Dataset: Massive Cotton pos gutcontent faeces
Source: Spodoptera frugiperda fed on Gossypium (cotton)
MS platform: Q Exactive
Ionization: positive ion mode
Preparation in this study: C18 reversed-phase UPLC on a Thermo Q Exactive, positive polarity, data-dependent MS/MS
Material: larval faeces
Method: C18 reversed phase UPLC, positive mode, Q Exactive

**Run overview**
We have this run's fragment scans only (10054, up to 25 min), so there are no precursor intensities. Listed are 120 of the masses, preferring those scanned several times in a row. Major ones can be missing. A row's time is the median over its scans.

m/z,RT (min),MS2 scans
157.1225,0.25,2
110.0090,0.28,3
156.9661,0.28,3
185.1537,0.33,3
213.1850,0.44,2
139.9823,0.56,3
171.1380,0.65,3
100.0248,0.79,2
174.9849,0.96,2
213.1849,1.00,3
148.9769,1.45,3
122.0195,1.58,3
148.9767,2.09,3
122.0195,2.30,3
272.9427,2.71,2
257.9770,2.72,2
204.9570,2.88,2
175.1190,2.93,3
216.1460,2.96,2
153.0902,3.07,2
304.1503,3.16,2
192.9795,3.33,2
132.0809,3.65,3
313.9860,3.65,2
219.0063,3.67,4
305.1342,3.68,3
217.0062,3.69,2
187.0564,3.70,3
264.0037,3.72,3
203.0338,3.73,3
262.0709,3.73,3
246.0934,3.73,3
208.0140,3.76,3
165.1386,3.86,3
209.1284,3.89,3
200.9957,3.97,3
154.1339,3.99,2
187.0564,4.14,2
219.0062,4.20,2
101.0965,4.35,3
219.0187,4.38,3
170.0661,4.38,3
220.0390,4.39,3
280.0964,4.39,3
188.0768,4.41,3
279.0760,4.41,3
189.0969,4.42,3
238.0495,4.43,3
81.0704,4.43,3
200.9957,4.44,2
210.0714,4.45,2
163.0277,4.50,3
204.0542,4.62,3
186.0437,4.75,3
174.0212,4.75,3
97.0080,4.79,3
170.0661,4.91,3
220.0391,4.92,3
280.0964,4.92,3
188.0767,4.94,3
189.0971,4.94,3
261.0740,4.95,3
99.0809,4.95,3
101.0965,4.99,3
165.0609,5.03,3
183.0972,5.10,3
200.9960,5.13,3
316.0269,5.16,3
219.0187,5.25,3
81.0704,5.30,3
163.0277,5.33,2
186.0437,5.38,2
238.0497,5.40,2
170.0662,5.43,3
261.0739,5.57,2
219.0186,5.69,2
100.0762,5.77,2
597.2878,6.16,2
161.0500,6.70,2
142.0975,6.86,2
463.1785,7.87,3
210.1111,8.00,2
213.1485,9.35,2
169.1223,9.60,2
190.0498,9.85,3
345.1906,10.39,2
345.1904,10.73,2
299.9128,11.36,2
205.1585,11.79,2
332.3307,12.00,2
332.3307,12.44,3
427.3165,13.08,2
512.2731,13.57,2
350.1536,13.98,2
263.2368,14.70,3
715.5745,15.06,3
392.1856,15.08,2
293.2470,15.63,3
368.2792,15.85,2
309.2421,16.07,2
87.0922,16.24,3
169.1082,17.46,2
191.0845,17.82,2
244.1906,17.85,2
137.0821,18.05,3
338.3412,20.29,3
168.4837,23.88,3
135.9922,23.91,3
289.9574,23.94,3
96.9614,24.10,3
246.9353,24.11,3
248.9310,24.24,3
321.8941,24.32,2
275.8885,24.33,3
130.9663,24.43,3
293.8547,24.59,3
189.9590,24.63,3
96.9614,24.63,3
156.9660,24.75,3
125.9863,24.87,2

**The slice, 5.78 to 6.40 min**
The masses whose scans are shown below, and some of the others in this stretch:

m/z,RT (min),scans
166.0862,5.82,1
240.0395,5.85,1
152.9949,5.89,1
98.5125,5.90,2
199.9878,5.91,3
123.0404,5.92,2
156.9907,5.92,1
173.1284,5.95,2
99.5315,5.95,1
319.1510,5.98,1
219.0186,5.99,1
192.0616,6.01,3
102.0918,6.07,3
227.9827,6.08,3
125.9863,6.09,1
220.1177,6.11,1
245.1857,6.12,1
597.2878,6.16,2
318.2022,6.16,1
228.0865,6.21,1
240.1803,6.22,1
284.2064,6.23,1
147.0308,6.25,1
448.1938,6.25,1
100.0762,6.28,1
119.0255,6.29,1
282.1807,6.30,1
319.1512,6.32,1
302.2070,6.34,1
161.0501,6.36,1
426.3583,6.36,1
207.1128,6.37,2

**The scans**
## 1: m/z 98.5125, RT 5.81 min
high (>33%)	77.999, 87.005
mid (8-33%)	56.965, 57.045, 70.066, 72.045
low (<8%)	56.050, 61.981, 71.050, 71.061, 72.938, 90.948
Unknown.

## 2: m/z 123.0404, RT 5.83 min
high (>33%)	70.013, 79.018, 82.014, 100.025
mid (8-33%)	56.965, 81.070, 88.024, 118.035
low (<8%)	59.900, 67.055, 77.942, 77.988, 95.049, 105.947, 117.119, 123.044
Probably not a sample metabolite as such: magnesium adduct ion, MgC4H7N2O+. This scan alone may not settle the call.

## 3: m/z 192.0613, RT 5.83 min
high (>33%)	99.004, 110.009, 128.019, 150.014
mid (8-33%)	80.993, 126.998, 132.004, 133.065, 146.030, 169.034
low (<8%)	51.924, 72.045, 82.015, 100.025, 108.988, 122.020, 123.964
Mass differences fit C3H6 to 150.014. Fragments with one fitting formula: 133.065 C9H9O+.

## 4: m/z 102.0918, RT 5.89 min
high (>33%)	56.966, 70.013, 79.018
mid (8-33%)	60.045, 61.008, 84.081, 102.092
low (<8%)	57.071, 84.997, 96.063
Fragments with one fitting formula: 84.081 C5H10N+, 60.045 C2H6NO+.

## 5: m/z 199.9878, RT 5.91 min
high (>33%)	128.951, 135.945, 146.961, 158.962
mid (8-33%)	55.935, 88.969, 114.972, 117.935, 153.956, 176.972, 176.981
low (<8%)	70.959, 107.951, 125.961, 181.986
Likely inorganic or metal-containing ion.

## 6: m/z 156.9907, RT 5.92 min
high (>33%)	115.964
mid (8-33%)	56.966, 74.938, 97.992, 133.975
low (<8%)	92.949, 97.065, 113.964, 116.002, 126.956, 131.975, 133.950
Likely inorganic or metal-containing ion.

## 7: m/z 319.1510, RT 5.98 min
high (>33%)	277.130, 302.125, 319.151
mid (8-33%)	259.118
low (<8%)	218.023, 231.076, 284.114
Fragments: 302.125 C14H16N5O3+, 277.130 C13H17N4O3+. Best ion formula, uncertain: C14H19N6O3+.

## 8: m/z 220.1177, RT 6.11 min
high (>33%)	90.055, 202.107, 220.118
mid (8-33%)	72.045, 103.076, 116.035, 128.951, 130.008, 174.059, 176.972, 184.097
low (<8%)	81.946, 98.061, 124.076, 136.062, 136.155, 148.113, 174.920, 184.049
Fragment formulas: 202.107 C9H16NO4+, 184.097 C9H14NO3+, 90.055 C3H8NO2+. Likely pantothenic acid, CC(C)(CO)C(O)C(=O)NCCC(=O)O (C9H17NO5, [M+H]+). Class: Organooxygen compounds.
Candidates for C9H17NO5 [M+H]+, with the chance of each: pantothenic acid, CC(C)(CO)C(O)C(=O)NCCC(=O)O, p=0.87; something else, p=0.13

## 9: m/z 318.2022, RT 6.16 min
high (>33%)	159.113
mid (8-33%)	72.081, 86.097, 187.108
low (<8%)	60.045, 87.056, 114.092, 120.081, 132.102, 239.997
Assigned product ions: 187.108 C8H15N2O3+, 159.113 C7H15N2O2+, 86.097 C5H12N+, 72.081 C4H10N+. C14H28N3O5+; most likely C14H27N3O5 as [M+H]+. No structure assigned. Class: Carboxylic acids and derivatives.
Candidates for C14H27N3O5 [M+H]+, with the chance of each: Ser-Val-Leu, CC(C)CC(NC(=O)C(NC(=O)C(N)CO)C(C)C)C(=O)O, p=0.08; Ser-Val-Ile, CCC(C)C(NC(=O)C(NC(=O)C(N)CO)C(C)C)C(=O)O, p=0.08; something else, p=0.84

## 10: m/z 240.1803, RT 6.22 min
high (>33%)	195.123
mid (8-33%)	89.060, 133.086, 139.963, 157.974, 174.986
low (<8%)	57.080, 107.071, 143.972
C10H26NO5+; most likely C10H22O5 as [M+NH4]+. No structure assigned. Class: Organooxygen compounds.
Candidates for C10H22O5 [M+NH4]+, with the chance of each: 3,6,9,12-Tetraoxatetradecan-1-ol, CCOCCOCCOCCOCCO, p=0.55; something else, p=0.45

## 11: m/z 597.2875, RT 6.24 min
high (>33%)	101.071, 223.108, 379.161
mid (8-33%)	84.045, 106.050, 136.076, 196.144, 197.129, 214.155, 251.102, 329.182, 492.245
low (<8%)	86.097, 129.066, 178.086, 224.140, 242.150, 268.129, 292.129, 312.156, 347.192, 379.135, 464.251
C26H41N6O10+; most likely C26H40N6O10 as [M+H]+. No structure assigned. Class: Polypeptides.
Candidates for C26H40N6O10 [M+H]+, with the chance of each: CCC(C)C(NC(=O)C(CCC(N)=O)NC(=O)C(Cc1ccc(O)cc1)NC(=O)C(N)CO)C(=O)NC(CO)C(=O)O (in silico), p=0.07; CC(C)CC(NC(=O)C(CCC(N)=O)NC(=O)C(Cc1ccc(O)cc1)NC(=O)C(N)CO)C(=O)NC(CO)C(=O)O (in silico), p=0.06; something else, p=0.87

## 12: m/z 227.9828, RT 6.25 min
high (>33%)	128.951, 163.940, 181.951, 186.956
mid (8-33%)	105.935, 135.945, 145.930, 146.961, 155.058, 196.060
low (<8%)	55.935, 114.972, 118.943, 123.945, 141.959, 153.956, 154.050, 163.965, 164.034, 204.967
Likely inorganic or metal-containing ion.

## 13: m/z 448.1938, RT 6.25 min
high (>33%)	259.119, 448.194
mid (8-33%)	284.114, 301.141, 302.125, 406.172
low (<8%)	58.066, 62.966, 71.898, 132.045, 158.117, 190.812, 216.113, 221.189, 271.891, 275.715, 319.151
Assigned ions: 319.151 C14H19N6O3+, 302.125 C14H16N5O3+, 216.113 C12H14N3O+, 132.045 C8H6NO+. [M+H]+ of C19H25N7O6; best candidate, uncertain: NC1=NC2NCC(CNc3ccc(C(=O)NC(CCC(=O)O)C(=O)O)cc3)NC2C(=O)N1.
Candidates for C19H25N7O6 [M+H]+, with the chance of each: NC1=NC2NCC(CNc3ccc(C(=O)NC(CCC(=O)O)C(=O)O)cc3)NC2C(=O)N1, p=0.58; something else, p=0.42

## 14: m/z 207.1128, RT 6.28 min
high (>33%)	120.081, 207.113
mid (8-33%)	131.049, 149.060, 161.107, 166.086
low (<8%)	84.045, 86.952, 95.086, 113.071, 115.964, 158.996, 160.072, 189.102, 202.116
Fragments: 161.107 C10H13N2+, 120.081 C8H10N+. C11H15N2O2+; most likely C11H14N2O2 as [M+H]+. No structure assigned. Class: Carboxylic acids and derivatives.
Candidates for C11H14N2O2 [M+H]+, with the chance of each: CC(=N)NC(Cc1ccccc1)C(=O)O (in silico), p=0.20; something else, p=0.80

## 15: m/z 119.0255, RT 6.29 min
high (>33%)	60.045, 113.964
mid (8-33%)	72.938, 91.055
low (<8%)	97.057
No annotation.

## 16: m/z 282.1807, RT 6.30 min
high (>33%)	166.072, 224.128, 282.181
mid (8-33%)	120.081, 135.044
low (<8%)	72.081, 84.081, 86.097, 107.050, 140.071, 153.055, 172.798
Fragments with one fitting formula: 140.071 C7H10NO2+, 120.081 C8H10N+, 86.097 C5H12N+, 72.081 C4H10N+. Often a marker: 120.081 (phenylalanine immonium); isomers are possible.

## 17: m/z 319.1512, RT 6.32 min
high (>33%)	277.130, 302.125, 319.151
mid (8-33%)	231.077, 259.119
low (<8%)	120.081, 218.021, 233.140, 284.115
Fragment formulas: 302.125 C14H16N5O3+, 277.130 C13H17N4O3+, 259.119 C13H15N4O2+, 231.077 C12H11N2O3+. Best ion formula, uncertain: C14H19N6O3+.

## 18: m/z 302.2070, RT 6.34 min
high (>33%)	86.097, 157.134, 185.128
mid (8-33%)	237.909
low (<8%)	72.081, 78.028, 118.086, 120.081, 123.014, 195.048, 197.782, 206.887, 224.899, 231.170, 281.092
Peaks explained: 157.134 C8H17N2O+, 86.097 C5H12N+. C14H28N3O4+; most likely C14H27N3O4 as [M+H]+. No structure assigned.
Candidates for C14H27N3O4 [M+H]+, with the chance of each: Ala-Ile-Val, CCC(C)C(NC(=O)C(C)N)C(=O)NC(C(=O)O)C(C)C, p=0.56; Ala-Leu-Val, CC(C)CC(NC(=O)C(C)N)C(=O)NC(C(=O)O)C(C)C, p=0.06; something else, p=0.38

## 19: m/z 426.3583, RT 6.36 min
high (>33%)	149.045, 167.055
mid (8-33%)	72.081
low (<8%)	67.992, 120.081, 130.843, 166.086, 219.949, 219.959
Likely siloxane background ion.

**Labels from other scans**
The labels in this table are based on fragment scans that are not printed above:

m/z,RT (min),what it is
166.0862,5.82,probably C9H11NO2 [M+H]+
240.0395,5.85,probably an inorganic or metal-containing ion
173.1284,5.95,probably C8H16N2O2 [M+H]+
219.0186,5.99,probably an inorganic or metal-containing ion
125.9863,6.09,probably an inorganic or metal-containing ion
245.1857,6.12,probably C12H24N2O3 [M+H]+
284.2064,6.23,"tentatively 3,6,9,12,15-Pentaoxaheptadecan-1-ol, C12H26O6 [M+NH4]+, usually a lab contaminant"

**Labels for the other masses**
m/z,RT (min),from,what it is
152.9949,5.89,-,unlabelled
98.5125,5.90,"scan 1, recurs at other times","unlabelled (perhaps background, or a peak's tail)"
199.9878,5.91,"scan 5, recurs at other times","probably an inorganic or metal-containing ion (perhaps background, or a peak's tail)"
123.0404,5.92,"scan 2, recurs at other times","probably a magnesium adduct ion (perhaps background, or a peak's tail)"
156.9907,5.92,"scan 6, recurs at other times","probably an inorganic or metal-containing ion (perhaps background, or a peak's tail)"
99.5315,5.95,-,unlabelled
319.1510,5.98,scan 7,tentatively C14H19N6O3+
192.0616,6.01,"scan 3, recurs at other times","unlabelled (perhaps background, or a peak's tail)"
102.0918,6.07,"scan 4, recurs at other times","unlabelled (perhaps background, or a peak's tail)"
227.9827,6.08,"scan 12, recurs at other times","probably an inorganic or metal-containing ion (perhaps background, or a peak's tail)"
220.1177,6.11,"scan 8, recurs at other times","likely pantothenic acid, C9H17NO5 [M+H]+ (perhaps background, or a peak's tail)"
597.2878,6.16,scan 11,probably C26H40N6O10 [M+H]+
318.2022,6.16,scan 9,probably C14H27N3O5 [M+H]+
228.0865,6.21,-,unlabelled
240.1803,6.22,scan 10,probably C10H22O5 [M+NH4]+
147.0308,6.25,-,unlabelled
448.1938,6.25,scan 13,"tentatively NC1=NC2NCC(CNc3ccc(C(=O)NC(CCC(=O)O)C(=O)O)cc3)NC2C(=O)N1, C19H25N7O6 [M+H]+"
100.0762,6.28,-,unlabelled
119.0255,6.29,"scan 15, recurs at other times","unlabelled (perhaps background, or a peak's tail)"
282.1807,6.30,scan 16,unlabelled
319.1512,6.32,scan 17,tentatively C14H19N6O3+
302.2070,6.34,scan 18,probably C14H27N3O4 [M+H]+
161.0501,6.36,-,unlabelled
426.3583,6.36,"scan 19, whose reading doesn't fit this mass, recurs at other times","unlabelled (perhaps background, or a peak's tail)"
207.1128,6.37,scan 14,probably C11H14N2O2 [M+H]+